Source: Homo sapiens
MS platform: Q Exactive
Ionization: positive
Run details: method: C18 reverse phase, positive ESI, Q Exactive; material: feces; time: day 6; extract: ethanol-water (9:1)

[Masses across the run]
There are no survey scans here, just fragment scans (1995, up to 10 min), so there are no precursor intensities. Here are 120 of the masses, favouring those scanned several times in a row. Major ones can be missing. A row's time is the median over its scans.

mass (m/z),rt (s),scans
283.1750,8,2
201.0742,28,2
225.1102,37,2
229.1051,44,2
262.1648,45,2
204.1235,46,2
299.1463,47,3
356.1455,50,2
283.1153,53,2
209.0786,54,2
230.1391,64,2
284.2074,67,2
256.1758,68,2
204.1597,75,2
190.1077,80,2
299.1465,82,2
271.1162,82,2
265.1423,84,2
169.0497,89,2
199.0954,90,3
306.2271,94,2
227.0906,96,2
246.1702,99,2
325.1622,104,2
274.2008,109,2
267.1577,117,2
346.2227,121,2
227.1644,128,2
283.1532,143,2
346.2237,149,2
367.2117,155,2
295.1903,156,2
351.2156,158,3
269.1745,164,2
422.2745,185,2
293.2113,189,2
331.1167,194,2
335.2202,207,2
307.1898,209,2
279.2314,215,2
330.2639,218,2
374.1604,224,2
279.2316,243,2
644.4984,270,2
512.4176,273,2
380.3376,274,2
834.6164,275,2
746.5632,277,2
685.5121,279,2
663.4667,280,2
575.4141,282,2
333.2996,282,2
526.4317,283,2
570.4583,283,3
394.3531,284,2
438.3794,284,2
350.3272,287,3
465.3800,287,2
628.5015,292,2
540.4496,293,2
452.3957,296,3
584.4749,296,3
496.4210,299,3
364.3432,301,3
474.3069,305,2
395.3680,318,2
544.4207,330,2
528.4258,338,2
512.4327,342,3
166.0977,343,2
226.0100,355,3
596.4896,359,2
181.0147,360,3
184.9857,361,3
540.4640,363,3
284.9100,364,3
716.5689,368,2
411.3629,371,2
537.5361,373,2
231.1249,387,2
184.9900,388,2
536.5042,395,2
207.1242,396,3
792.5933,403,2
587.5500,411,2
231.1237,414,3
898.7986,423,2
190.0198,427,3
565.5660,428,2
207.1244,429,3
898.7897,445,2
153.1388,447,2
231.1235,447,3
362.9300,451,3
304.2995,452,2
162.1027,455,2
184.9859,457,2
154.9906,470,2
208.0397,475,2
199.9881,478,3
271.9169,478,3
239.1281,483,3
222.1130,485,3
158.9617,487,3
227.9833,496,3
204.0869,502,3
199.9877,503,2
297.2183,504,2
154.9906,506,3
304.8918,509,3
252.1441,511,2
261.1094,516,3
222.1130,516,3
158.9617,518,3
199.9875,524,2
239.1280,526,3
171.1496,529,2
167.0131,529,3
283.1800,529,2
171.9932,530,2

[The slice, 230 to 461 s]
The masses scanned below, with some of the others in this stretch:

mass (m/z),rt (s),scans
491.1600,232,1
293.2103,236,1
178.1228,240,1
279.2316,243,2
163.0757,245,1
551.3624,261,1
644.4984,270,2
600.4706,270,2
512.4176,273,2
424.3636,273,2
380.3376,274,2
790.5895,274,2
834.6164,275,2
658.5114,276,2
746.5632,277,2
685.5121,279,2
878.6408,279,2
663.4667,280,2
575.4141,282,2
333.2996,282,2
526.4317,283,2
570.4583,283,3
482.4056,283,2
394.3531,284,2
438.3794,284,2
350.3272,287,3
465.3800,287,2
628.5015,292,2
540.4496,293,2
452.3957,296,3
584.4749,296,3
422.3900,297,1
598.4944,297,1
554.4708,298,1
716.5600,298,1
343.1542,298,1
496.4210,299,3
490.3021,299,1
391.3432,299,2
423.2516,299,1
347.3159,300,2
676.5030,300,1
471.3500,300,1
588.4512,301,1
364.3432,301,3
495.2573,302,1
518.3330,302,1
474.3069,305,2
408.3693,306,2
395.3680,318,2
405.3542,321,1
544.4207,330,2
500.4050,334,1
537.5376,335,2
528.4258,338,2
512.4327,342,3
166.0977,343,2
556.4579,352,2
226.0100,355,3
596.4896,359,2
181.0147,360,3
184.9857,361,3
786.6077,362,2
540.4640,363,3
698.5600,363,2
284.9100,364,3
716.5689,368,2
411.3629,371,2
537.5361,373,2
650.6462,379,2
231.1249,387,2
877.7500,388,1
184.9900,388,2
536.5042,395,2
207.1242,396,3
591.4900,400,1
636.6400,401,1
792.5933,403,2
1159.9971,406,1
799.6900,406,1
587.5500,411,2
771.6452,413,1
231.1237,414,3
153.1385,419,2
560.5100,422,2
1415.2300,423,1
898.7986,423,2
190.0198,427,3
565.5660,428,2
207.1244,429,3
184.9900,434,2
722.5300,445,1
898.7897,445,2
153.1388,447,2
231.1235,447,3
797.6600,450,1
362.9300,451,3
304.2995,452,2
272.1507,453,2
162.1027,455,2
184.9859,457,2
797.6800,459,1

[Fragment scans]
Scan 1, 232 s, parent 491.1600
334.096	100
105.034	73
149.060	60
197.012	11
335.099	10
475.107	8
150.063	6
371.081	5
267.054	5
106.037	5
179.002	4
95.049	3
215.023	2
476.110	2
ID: Tentative formulas, best first: C22H27N4O7S+ 0.14. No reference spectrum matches.

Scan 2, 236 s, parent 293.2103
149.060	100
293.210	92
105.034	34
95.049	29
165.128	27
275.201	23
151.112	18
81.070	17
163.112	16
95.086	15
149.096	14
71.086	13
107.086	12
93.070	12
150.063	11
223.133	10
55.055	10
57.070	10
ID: Composition C18H29O3+; not identified further.
Fragment ions: 55.055 C4H7+ | 57.070 C4H9+ | 71.086 C5H11+ | 81.070 C6H9+ | 93.070 C7H9+ | 95.049 C6H7O+ (loss of C12H22O2) | 95.086 C7H11+ (loss of C11H18O3) | 105.034 C7H5O+ (loss of C11H24O2) | 107.086 C8H11+ (loss of C10H18O3) | 149.060 C9H9O2+ (loss of C9H20O) | 149.096 C10H13O+ (loss of C8H16O2) | 151.112 C10H15O+ (loss of C8H14O2) | 163.112 C11H15O+ (loss of C7H14O2) | 165.128 C11H17O+ (loss of C7H12O2) | 223.133 C13H19O3+ (loss of C5H10) | 275.201 C18H27O2+ (loss of H2O) | 293.210 precursor

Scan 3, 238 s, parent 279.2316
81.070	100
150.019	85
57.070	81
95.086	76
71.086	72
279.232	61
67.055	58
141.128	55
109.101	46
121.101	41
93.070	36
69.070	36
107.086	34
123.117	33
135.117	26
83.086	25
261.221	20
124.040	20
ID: Composition C18H31O2+; not identified further.
Fragment ions: 57.070 C4H9+ | 67.055 C5H7+ | 69.070 C5H9+ | 71.086 C5H11+ | 81.070 C6H9+ (loss of C12H22O2) | 83.086 C6H11+ (loss of C12H20O2) | 93.070 C7H9+ (loss of C11H22O2) | 95.086 C7H11+ (loss of C11H20O2) | 107.086 C8H11+ (loss of C10H20O2) | 109.101 C8H13+ (loss of C10H18O2) | 121.101 C9H13+ (loss of C9H18O2) | 123.117 C9H15+ (loss of C9H16O2) | 135.117 C10H15+ (loss of C8H16O2) | 141.128 C9H17O+ (loss of C9H14O) | 261.221 C18H29O+ (loss of H2O) | 279.232 precursor

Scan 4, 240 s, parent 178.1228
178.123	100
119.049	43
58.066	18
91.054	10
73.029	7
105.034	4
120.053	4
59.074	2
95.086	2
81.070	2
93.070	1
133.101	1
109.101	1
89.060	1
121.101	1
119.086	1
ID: Composition C11H16NO+; not identified further.
Ranked candidates for C11H16NO [M]+: (3-formylphenyl)methyl-trimethylazanium, C[N+](C)(C)Cc1cccc(C=O)c1, p=34% | (2-formylphenyl)methyl-trimethylazanium, C[N+](C)(C)Cc1ccccc1C=O, p=27% | trimethyl(phenacyl)azanium, C[N+](C)(C)CC(=O)c1ccccc1, p=16% | (4-formylphenyl)methyl-trimethylazanium, C[N+](C)(C)Cc1ccc(C=O)cc1, p=4% | not listed, p=19%
Fragment ions: 58.066 C3H8N+ (loss of C8H8O) | 91.054 C7H7+ (loss of C4H9NO) | 105.034 C7H5O+ (loss of C4H11N) | 119.049 C8H7O+ (loss of C3H9N) | 178.123 precursor

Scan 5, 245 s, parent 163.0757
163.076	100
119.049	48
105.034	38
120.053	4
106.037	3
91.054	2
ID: Composition C10H11O2+; not identified further.
Fragment ions: 105.034 C7H5O+ (loss of C3H6O) | 119.049 C8H7O+ (loss of C2H4O) | 163.076 precursor

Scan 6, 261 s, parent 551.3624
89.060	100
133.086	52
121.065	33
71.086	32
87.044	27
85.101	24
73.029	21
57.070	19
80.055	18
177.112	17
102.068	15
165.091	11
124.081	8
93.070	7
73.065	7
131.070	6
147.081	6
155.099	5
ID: Fragments with one fitting formula: 133.086 C6H13O3+, 131.070 C6H11O3+, 121.065 C8H9O+, 93.070 C7H9+, 89.060 C4H9O2+, 87.044 C4H7O2+, 85.101 C6H13+, 73.065 C4H9O+, 73.029 C3H5O2+, 71.086 C5H11+, 57.070 C4H9+. Possible markers: 133.086 (polyethylene glycol unit), 89.060 (polyethylene glycol unit). Tentative formulas, best first: C28H57O6P2+ 0.35. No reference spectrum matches.

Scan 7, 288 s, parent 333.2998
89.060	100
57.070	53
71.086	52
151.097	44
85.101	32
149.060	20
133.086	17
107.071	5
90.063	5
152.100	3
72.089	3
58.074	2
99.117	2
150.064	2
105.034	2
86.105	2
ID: [M+H]+ of C19H40O4; a weak lead is 2-[2-(2-tridecoxyethoxy)ethoxy]ethanol, CCCCCCCCCCCCCOCCOCCOCCO or something close to it.
Fragment ions: 57.070 C4H9+ | 71.086 C5H11+ | 85.101 C6H13+ | 107.071 C4H11O3+ | 151.097 C6H15O4+ (loss of C13H26)

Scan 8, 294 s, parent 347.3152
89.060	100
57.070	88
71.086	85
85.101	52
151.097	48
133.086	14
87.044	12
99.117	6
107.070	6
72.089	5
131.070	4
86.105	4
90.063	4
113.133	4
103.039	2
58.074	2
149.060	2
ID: Likely 2-[2-(2-tetradecoxyethoxy)ethoxy]ethanol, CCCCCCCCCCCCCCOCCOCCOCCO or a close isomer (C20H42O4, [M+H]+).
Fragment ions: 57.070 C4H9+ | 71.086 C5H11+ | 85.101 C6H13+ | 87.044 C4H7O2+ | 99.117 C7H15+ | 107.070 C4H11O3+ | 131.070 C6H11O3+ | 151.097 C6H15O4+ (loss of C14H28)

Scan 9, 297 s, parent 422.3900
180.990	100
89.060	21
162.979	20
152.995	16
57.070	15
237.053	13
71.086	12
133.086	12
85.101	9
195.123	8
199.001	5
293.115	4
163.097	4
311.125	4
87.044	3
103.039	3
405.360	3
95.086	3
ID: Fragments with one fitting formula: 133.086 C6H13O3+, 89.060 C4H9O2+, 85.101 C6H13+, 71.086 C5H11+, 57.070 C4H9+. Possible markers: 89.060 (polyethylene glycol unit). Formula: undetermined. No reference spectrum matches.

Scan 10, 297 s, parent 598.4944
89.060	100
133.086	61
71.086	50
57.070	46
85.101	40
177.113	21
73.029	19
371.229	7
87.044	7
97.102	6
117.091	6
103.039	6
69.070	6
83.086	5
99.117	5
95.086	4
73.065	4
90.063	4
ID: Fragments with one fitting formula: 133.086 C6H13O3+, 117.091 C6H13O2+, 103.039 C4H7O3+, 97.102 C7H13+, 89.060 C4H9O2+, 87.044 C4H7O2+, 85.101 C6H13+, 83.086 C6H11+, 73.029 C3H5O2+, 71.086 C5H11+, 69.070 C5H9+, 57.070 C4H9+. Possible markers: 133.086 (polyethylene glycol unit), 89.060 (polyethylene glycol unit). Formula: undetermined. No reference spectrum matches.

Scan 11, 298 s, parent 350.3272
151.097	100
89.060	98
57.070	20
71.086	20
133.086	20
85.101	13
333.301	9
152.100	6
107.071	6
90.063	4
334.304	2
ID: Comes out with scan 7, and the two masses fit one molecule, C19H40O4, as [M+H]+ there and [M+NH4]+ here. [M+NH4]+ of C19H40O4; a weak lead is 2-[2-(2-tridecoxyethoxy)ethoxy]ethanol, CCCCCCCCCCCCCOCCOCCOCCO or something close to it.
Fragment ions: 57.070 C4H9+ | 71.086 C5H11+ | 85.101 C6H13+ | 107.071 C4H11O3+ | 151.097 C6H15O4+ (loss of C13H29N) | 333.301 C19H41O4+ (loss of NH3)

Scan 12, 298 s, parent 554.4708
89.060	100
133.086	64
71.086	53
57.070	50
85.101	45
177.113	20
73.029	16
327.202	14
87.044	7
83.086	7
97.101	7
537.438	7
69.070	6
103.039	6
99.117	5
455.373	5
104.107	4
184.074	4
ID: Fragments with one fitting formula: 133.086 C6H13O3+, 103.039 C4H7O3+, 99.117 C7H15+, 97.101 C7H13+, 89.060 C4H9O2+, 87.044 C4H7O2+, 85.101 C6H13+, 83.086 C6H11+, 73.029 C3H5O2+, 71.086 C5H11+, 69.070 C5H9+, 57.070 C4H9+. Possible markers: 133.086 (polyethylene glycol unit), 89.060 (polyethylene glycol unit). Formula: undetermined. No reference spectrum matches.

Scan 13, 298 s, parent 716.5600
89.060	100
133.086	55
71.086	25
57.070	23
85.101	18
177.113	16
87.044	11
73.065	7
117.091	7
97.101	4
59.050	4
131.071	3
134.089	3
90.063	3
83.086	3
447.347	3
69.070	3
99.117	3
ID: Fragments with one fitting formula: 133.086 C6H13O3+, 117.091 C6H13O2+, 89.060 C4H9O2+, 87.044 C4H7O2+, 85.101 C6H13+, 73.065 C4H9O+, 71.086 C5H11+, 57.070 C4H9+. Possible markers: 133.086 (polyethylene glycol unit), 89.060 (polyethylene glycol unit). Formula: undetermined. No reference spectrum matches.

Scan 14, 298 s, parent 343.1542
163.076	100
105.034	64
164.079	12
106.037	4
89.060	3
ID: [M+H]+ of C20H22O5; best candidate, uncertain: Di(propylene glycol) dibenzoate, CC(COCC(C)OC(=O)c1ccccc1)OC(=O)c1ccccc1.
Ranked candidates for C20H22O5 [M+H]+: Di(propylene glycol) dibenzoate, CC(COCC(C)OC(=O)c1ccccc1)OC(=O)c1ccccc1, p=61% | 2-(2-benzoyloxypropoxy)propyl benzoate, CC(COC(=O)c1ccccc1)OCC(C)OC(=O)c1ccccc1, p=11% | 3-(3-benzoyloxypropoxy)propyl benzoate, O=C(OCCCOCCCOC(=O)c1ccccc1)c1ccccc1, p=10% | 2-(1-benzoyloxypropan-2-yloxy)propyl benzoate, CC(COC(=O)c1ccccc1)OC(C)COC(=O)c1ccccc1, p=9% | not listed, p=9%
Fragment ions: 105.034 C7H5O+ | 163.076 C10H11O2+ (loss of C10H12O3)

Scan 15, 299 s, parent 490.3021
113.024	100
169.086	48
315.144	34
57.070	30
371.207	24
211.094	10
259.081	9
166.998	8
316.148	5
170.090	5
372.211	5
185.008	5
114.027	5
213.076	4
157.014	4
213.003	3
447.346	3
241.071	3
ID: Likely formula C24H40O9 ([M+NH4]+, ion C24H44NO9+). This scan alone may not settle the call.
Fragment ions: 57.070 C4H9+ | 113.024 C5H5O3+ | 169.086 C9H13O3+ | 185.008 C7H5O6+ | 259.081 C11H15O7+ | 315.144 C15H23O7+ (loss of C9H21NO2) | 371.207 C19H31O7+ (loss of C5H13NO2)

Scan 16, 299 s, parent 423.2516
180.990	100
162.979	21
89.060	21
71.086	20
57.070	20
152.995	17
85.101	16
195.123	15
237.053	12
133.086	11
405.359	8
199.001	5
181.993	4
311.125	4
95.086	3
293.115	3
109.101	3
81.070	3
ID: Best ion formula, uncertain: C20H40O7P+.
Ranked candidates for C20H39O7P [M+H]+: (1,4-dioctoxy-1,4-dioxobutan-2-yl)phosphonic acid, CCCCCCCCOC(=O)CC(C(=O)OCCCCCCCC)P(=O)(O)O, p=13% | dibutyl 2-dibutoxyphosphorylbutanedioate, CCCCOC(=O)CC(C(=O)OCCCC)P(=O)(OCCCC)OCCCC, p=9% | not listed, p=78%
Fragment ions: 57.070 C4H9+ | 71.086 C5H11+ | 85.101 C6H13+ | 89.060 C4H9O2+ | 133.086 C6H13O3+ | 152.995 C3H6O5P+ | 162.979 C4H4O5P+ | 180.990 C4H6O6P+ | 199.001 C4H8O7P+ | 237.053 C8H14O6P+ (loss of C12H26O) | 311.125 C12H24O7P+ (loss of C8H16)

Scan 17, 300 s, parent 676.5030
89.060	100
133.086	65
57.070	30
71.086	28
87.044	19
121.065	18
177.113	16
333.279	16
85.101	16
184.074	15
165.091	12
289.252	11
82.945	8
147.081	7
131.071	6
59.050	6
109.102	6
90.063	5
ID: [M+NH4]+ of C36H66O10; a weak lead is CCCCCCCCCCCCc1ccc(OCCOCCOCCOCCOCCOCCOCCOCCOCCO)cc1 or something close to it.
Ranked candidates for C36H66O10 [M+NH4]+: CCCCCCCCCCCCc1ccc(OCCOCCOCCOCCOCCOCCOCCOCCOCCO)cc1, p=31% | not listed, p=69%
Fragment ions: 57.070 C4H9+ | 59.050 C3H7O+ | 71.086 C5H11+ | 85.101 C6H13+ | 87.044 C4H7O2+ | 109.102 C8H13+ | 121.065 C8H9O+ | 131.071 C6H11O3+ | 147.081 C10H11O+ | 165.091 C10H13O2+ | 289.252 C20H33O+ | 333.279 C22H37O2+

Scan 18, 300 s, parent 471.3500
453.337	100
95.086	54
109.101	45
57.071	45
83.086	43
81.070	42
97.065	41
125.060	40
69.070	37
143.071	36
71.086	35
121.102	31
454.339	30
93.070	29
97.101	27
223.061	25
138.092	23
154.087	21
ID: Best ion formula, uncertain: C30H47O4+. This scan alone may not settle the call.
Fragment ions: 57.071 C4H9+ | 69.070 C5H9+ | 71.086 C5H11+ | 81.070 C6H9+ | 83.086 C6H11+ | 93.070 C7H9+ | 95.086 C7H11+ | 97.065 C6H9O+ | 97.101 C7H13+ | 109.101 C8H13+ | 121.102 C9H13+ | 125.060 C7H9O2+ | 143.071 C7H11O3+ | 453.337 C30H45O3+ (loss of H2O)

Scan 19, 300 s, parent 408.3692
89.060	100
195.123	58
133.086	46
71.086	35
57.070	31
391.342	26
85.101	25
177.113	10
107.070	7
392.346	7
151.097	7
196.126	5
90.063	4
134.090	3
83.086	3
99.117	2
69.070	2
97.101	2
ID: [M+NH4]+ of C22H46O5; a weak lead is 2-[2-[2-(2-tetradecoxyethoxy)ethoxy]ethoxy]ethanol, CCCCCCCCCCCCCCOCCOCCOCCOCCO or something close to it.
Fragment ions: 57.070 C4H9+ | 71.086 C5H11+ | 85.101 C6H13+ | 107.070 C4H11O3+ | 151.097 C6H15O4+ | 195.123 C8H19O5+ | 391.342 C22H47O5+ (loss of NH3)

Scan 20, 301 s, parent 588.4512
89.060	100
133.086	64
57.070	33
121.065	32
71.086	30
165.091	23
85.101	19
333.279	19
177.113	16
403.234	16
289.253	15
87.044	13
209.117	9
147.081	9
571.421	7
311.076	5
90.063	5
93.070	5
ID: [M+NH4]+ of C32H58O8; a weak lead is CCCCCCCCCCCCc1ccc(OCCOCCOCCOCCOCCOCCOCCO)cc1 or something close to it.
Ranked candidates for C32H58O8 [M+NH4]+: CCCCCCCCCCCCc1ccc(OCCOCCOCCOCCOCCOCCOCCO)cc1, p=9% | CCCCCCCCCCC(C)c1ccc(OCCOCCOCCOCCOCCOCCOCCO)cc1 (in silico), p=3% | not listed, p=88%
Fragment ions: 57.070 C4H9+ | 71.086 C5H11+ | 85.101 C6H13+ | 87.044 C4H7O2+ | 93.070 C7H9+ | 121.065 C8H9O+ | 147.081 C10H11O+ | 165.091 C10H13O2+ | 209.117 C12H17O3+ | 289.253 C20H33O+ | 403.234 C20H35O8+ (loss of C12H27N) | 571.421 C32H59O8+ (loss of NH3)

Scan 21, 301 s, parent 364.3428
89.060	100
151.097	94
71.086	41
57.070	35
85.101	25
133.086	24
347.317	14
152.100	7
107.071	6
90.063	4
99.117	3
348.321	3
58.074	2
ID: Comes out with scan 8, and the two masses fit one molecule, C20H42O4, as [M+H]+ there and [M+NH4]+ here. Likely 2-[2-(2-tetradecoxyethoxy)ethoxy]ethanol, CCCCCCCCCCCCCCOCCOCCOCCO or a close isomer (C20H42O4, [M+NH4]+).
Fragment ions: 57.070 C4H9+ | 71.086 C5H11+ | 85.101 C6H13+ | 107.071 C4H11O3+ | 151.097 C6H15O4+ | 347.317 C20H43O4+ (loss of NH3)

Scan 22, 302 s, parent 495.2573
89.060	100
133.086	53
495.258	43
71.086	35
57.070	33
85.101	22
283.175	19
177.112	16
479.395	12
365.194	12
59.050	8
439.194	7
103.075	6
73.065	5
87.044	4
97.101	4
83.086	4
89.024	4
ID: Appears at about the same time as scan 15, and the two masses fit one molecule, C24H40O9, as [M+NH4]+ there and [M+Na]+ here. So this ion is probably C24H40NaO9+.
Fragment ions: 57.070 C4H9+ | 59.050 C3H7O+ | 71.086 C5H11+ | 73.065 C4H9O+ | 85.101 C6H13+ | 87.044 C4H7O2+ | 89.060 C4H9O2+ | 103.075 C5H11O2+ | 133.086 C6H13O3+ | 177.112 C8H17O4+ | 283.175 C12H27O7+ | 365.194 C18H30NaO6+ (loss of C6H10O3) | 439.194 C20H32NaO9+ (loss of C4H8) | 495.258 precursor

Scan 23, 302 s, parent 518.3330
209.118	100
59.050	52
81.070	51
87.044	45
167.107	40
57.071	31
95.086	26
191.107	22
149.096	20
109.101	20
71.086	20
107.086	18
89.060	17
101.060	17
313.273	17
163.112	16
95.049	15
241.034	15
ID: Likely formula C26H44O9 ([M+NH4]+, ion C26H48NO9+).
Fragment ions: 57.071 C4H9+ | 59.050 C3H7O+ | 71.086 C5H11+ | 81.070 C6H9+ | 87.044 C4H7O2+ | 89.060 C4H9O2+ | 95.049 C6H7O+ | 95.086 C7H11+ | 101.060 C5H9O2+ | 107.086 C8H11+ | 109.101 C8H13+ | 149.096 C10H13O+ | 163.112 C11H15O+ | 167.107 C10H15O2+ | 191.107 C12H15O2+ | 209.118 C12H17O3+ | 241.034 C10H9O7+ | 313.273 C19H37O3+

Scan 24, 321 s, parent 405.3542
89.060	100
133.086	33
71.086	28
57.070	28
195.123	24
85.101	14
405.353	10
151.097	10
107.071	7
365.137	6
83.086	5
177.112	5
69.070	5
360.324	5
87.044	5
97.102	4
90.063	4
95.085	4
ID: Fragments with one fitting formula: 133.086 C6H13O3+, 107.071 C4H11O3+, 89.060 C4H9O2+, 85.101 C6H13+, 83.086 C6H11+, 71.086 C5H11+, 57.070 C4H9+. Possible markers: 133.086 (polyethylene glycol unit), 89.060 (polyethylene glycol unit). Formula: undetermined. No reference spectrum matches.

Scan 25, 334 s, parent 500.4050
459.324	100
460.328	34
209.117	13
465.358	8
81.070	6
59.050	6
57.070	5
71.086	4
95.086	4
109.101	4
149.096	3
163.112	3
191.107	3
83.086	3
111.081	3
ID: Fragments with one fitting formula: 81.070 C6H9+, 59.050 C3H7O+. Formula: undetermined. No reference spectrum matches.

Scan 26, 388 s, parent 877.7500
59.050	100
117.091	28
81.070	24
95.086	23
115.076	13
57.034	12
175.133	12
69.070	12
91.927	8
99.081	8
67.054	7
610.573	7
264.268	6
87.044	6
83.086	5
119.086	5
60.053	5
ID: Fragments with one fitting formula: 119.086 C9H11+, 117.091 C6H13O2+, 115.076 C6H11O2+, 99.081 C6H11O+, 95.086 C7H11+, 87.044 C4H7O2+, 83.086 C6H11+, 81.070 C6H9+, 69.070 C5H9+, 67.054 C5H7+, 59.050 C3H7O+, 57.034 C3H5O+. Formula: undetermined. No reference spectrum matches.

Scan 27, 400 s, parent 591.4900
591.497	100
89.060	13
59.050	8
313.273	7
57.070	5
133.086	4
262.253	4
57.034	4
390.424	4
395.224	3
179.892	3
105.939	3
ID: Fragments with one fitting formula: 133.086 C6H13O3+, 89.060 C4H9O2+, 59.050 C3H7O+, 57.070 C4H9+, 57.034 C3H5O+. Possible markers: 133.086 (polyethylene glycol unit), 89.060 (polyethylene glycol unit). Formula: undetermined. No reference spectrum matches.

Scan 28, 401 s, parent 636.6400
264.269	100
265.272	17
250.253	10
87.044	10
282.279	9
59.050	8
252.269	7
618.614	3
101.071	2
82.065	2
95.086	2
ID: Fragments with one fitting formula: 87.044 C4H7O2+, 59.050 C3H7O+. Tentative formulas, best first: C40H82N3O2+ 0.10. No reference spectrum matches.

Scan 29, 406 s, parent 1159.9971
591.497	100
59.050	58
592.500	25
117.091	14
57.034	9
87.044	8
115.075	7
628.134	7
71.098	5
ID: Best ion formula, uncertain: C70H136NaO10+. This ion alone may not settle the call. Much of the strong signal is not assigned to this ion.

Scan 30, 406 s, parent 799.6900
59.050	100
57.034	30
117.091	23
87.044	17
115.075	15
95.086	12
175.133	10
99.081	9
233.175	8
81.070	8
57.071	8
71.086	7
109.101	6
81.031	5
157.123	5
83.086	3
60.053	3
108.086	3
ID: Fragments with one fitting formula: 157.123 C9H17O2+, 117.091 C6H13O2+, 115.075 C6H11O2+, 109.101 C8H13+, 99.081 C6H11O+, 95.086 C7H11+, 87.044 C4H7O2+, 81.070 C6H9+, 71.086 C5H11+, 59.050 C3H7O+, 57.071 C4H9+, 57.034 C3H5O+. Formula: undetermined. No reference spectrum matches.

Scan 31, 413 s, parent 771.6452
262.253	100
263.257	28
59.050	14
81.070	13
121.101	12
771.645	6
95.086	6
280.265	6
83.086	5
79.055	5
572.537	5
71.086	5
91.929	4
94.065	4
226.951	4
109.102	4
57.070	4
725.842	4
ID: Likely formula C44H83NO8 ([M+NH4]+, ion C44H87N2O8+).
Fragment ions: 59.050 C3H7O+ | 71.086 C5H11+ | 79.055 C6H7+ | 81.070 C6H9+ | 83.086 C6H11+ | 94.065 C6H8N+ | 95.086 C7H11+ | 109.102 C8H13+ | 121.101 C9H13+ | 262.253 C18H32N+ | 280.265 C18H34NO+ | 771.645 precursor

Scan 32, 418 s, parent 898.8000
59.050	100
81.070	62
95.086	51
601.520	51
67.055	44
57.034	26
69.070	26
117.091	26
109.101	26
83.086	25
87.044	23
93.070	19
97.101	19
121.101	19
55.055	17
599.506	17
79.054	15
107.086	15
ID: Fragments with one fitting formula: 121.101 C9H13+, 117.091 C6H13O2+, 109.101 C8H13+, 107.086 C8H11+, 97.101 C7H13+, 95.086 C7H11+, 93.070 C7H9+, 87.044 C4H7O2+, 83.086 C6H11+, 81.070 C6H9+, 79.054 C6H7+, 69.070 C5H9+, 67.055 C5H7+, 59.050 C3H7O+, 57.034 C3H5O+, 55.055 C4H7+. Formula: undetermined. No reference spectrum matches.

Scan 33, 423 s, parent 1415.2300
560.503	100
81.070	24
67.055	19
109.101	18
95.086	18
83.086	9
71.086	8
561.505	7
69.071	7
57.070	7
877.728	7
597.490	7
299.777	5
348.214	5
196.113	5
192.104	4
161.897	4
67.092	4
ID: Fragments with one fitting formula: 109.101 C8H13+, 95.086 C7H11+, 83.086 C6H11+, 81.070 C6H9+, 71.086 C5H11+, 69.071 C5H9+, 67.055 C5H7+, 57.070 C4H9+. Formula: undetermined. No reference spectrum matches.

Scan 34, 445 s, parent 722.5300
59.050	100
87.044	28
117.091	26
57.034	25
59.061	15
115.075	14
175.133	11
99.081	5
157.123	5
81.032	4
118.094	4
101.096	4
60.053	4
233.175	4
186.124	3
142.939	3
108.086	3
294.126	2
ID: Fragments with one fitting formula: 117.091 C6H13O2+, 115.075 C6H11O2+, 99.081 C6H11O+, 87.044 C4H7O2+, 59.061 C2H7N2+, 59.050 C3H7O+, 57.034 C3H5O+. Formula: undetermined. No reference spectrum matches.

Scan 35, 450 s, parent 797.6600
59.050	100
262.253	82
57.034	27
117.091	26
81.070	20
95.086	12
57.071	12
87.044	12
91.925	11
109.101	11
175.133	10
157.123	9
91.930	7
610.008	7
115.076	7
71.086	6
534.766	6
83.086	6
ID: Fragments with one fitting formula: 157.123 C9H17O2+, 117.091 C6H13O2+, 115.076 C6H11O2+, 109.101 C8H13+, 95.086 C7H11+, 87.044 C4H7O2+, 83.086 C6H11+, 81.070 C6H9+, 71.086 C5H11+, 59.050 C3H7O+, 57.071 C4H9+, 57.034 C3H5O+. Formula: undetermined. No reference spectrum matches.

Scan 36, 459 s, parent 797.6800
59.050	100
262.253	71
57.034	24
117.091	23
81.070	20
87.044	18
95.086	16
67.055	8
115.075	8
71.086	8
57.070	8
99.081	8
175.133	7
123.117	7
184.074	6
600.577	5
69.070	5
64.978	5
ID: Fragments with one fitting formula: 123.117 C9H15+, 117.091 C6H13O2+, 99.081 C6H11O+, 95.086 C7H11+, 87.044 C4H7O2+, 81.070 C6H9+, 71.086 C5H11+, 69.070 C5H9+, 67.055 C5H7+, 59.050 C3H7O+, 57.070 C4H9+, 57.034 C3H5O+. Formula: undetermined. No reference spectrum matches.

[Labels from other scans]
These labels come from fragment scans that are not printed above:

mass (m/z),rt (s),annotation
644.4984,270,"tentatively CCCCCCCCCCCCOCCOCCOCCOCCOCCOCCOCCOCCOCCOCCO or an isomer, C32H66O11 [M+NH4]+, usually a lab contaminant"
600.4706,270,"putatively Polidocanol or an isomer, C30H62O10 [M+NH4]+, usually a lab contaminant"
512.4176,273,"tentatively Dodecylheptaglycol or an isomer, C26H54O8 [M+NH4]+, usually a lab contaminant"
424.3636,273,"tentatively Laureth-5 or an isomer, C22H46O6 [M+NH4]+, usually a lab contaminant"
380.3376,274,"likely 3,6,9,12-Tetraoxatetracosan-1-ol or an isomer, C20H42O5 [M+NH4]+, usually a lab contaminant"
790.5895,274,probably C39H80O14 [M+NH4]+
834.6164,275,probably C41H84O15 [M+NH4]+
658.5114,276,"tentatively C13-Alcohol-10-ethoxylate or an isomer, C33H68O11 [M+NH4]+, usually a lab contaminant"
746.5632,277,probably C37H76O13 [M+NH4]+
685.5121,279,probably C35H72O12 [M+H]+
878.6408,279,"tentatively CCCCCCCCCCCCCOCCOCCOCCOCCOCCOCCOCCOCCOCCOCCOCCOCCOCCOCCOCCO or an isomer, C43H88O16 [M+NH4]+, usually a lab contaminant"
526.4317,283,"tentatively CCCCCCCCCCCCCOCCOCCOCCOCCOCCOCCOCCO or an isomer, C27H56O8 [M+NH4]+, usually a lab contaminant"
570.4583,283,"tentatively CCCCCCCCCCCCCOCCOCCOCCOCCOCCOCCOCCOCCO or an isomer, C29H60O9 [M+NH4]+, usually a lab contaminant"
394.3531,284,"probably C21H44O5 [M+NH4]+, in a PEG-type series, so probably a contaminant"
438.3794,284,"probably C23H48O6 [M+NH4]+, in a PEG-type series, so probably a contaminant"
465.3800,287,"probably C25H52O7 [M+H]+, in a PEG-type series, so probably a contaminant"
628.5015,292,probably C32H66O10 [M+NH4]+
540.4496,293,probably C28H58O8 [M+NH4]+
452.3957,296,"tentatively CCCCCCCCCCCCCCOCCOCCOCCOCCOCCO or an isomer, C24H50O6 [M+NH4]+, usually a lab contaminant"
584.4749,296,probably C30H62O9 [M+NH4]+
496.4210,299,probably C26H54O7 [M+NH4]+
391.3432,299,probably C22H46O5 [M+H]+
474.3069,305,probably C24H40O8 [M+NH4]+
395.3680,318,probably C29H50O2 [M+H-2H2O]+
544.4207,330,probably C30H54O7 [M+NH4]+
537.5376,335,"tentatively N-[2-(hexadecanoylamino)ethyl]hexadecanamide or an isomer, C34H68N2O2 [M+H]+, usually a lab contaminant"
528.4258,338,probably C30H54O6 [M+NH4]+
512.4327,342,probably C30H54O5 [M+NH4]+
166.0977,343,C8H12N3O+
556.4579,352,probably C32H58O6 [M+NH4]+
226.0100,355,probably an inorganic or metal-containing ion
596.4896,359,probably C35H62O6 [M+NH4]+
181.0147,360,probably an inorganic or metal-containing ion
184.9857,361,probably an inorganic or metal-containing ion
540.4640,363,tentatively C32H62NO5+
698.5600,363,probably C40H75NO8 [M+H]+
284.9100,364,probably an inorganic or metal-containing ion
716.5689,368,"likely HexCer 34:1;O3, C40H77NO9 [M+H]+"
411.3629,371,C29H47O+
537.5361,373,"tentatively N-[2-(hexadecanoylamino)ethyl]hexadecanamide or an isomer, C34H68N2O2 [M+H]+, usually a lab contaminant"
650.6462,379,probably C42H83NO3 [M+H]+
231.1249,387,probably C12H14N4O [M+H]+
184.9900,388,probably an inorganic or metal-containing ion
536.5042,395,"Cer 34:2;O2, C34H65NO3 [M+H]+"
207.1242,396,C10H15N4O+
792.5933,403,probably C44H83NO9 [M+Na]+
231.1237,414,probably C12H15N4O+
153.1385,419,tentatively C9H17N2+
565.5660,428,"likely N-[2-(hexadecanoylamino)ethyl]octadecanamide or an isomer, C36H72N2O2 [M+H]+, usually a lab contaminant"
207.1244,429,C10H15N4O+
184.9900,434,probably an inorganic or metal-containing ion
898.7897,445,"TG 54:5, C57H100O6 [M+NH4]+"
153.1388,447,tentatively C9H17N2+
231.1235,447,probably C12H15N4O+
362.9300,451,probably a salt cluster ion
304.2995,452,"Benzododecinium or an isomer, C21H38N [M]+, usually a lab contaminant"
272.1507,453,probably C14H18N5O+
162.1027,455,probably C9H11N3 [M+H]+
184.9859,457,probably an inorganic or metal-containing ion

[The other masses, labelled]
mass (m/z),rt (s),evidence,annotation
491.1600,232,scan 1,no label
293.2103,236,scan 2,C18H29O3+
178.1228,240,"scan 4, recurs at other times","C11H16NO+ (perhaps background, or a peak's tail)"
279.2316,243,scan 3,C18H31O2+
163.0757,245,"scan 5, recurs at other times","C10H11O2+ (perhaps background, or a peak's tail)"
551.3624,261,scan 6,no label
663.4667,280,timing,"probably [M+Na]+ of the molecule that gives 658.5114 (tentatively C13-Alcohol-10-ethoxylate or an isomer), usually a lab contaminant"
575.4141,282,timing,"probably [M+Na]+ of the molecule that gives 570.4583 (tentatively CCCCCCCCCCCCCOCCOCCOCCOCCOCCOCCOCCOCCO or an isomer), usually a lab contaminant"
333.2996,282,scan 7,"tentatively 2-[2-(2-tridecoxyethoxy)ethoxy]ethanol or an isomer, C19H40O4 [M+H]+, usually a lab contaminant"
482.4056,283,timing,"probably [M+NH4]+ of the molecule that gives 465.3800 (C25H52O7), in a PEG-type series, so probably a contaminant"
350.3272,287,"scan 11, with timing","probably [M+NH4]+ of the molecule that gives 333.2996 (tentatively 2-[2-(2-tridecoxyethoxy)ethoxy]ethanol or an isomer), usually a lab contaminant"
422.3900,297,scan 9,no label
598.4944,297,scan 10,no label
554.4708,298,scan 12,no label
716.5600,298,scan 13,no label
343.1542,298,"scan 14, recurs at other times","tentatively Di(propylene glycol) dibenzoate, C20H22O5 [M+H]+, usually a lab contaminant (perhaps background, or a peak's tail)"
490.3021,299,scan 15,probably C24H40O9 [M+NH4]+
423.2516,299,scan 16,tentatively C20H40O7P+
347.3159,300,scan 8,"likely 2-[2-(2-tetradecoxyethoxy)ethoxy]ethanol or an isomer, C20H42O4 [M+H]+, usually a lab contaminant"
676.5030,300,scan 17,"tentatively CCCCCCCCCCCCc1ccc(OCCOCCOCCOCCOCCOCCOCCOCCOCCO)cc1 or an isomer, C36H66O10 [M+NH4]+, usually a lab contaminant"
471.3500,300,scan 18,tentatively C30H47O4+
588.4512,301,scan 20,"tentatively CCCCCCCCCCCCc1ccc(OCCOCCOCCOCCOCCOCCOCCO)cc1 or an isomer, C32H58O8 [M+NH4]+, usually a lab contaminant"
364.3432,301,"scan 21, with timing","probably [M+NH4]+ of the molecule that gives 347.3159 (likely 2-[2-(2-tetradecoxyethoxy)ethoxy]ethanol or an isomer), usually a lab contaminant"
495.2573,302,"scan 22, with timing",probably [M+Na]+ of the molecule that gives 490.3021 (C24H40O9)
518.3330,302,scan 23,probably C26H44O9 [M+NH4]+
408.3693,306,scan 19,"tentatively 2-[2-[2-(2-tetradecoxyethoxy)ethoxy]ethoxy]ethanol or an isomer, C22H46O5 [M+NH4]+, usually a lab contaminant"
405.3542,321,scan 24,no label
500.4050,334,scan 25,no label
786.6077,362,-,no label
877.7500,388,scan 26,no label
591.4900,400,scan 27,no label
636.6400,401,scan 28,no label
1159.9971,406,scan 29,tentatively C70H136NaO10+ (the spectrum may be mixed)
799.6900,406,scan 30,no label
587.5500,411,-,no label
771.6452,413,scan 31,probably C44H83NO8 [M+NH4]+
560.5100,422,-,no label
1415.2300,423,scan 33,no label
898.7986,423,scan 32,no label
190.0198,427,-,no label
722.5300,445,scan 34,no label
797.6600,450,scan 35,no label
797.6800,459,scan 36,no label

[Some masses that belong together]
- At 276 s, 2 masses probably come from one molecule, tentatively C13-Alcohol-10-ethoxylate or an isomer (C33H68O11), usually a lab contaminant: 658.5114 [M+NH4]+ and 663.4667 [M+Na]+.
- At 282 s, 2 masses probably come from one molecule, tentatively 2-[2-(2-tridecoxyethoxy)ethoxy]ethanol or an isomer (C19H40O4), usually a lab contaminant: 333.2996 [M+H]+ and 350.3272 [M+NH4]+.
- At 283 s, 2 masses probably come from one molecule, tentatively CCCCCCCCCCCCCOCCOCCOCCOCCOCCOCCOCCOCCO or an isomer (C29H60O9), usually a lab contaminant: 570.4583 [M+NH4]+ and 575.4141 [M+Na]+.
- At 287 s, 2 masses probably come from one molecule, C25H52O7, in a PEG-type series, so probably a contaminant: 465.3800 [M+H]+ and 482.4056 [M+NH4]+.
- At 299 s, 2 masses probably come from one molecule, C24H40O9: 490.3021 [M+NH4]+ and 495.2573 [M+Na]+.
- At 300 s, 2 masses probably come from one molecule, likely 2-[2-(2-tetradecoxyethoxy)ethoxy]ethanol or an isomer (C20H42O4), usually a lab contaminant: 347.3159 [M+H]+ and 364.3432 [M+NH4]+.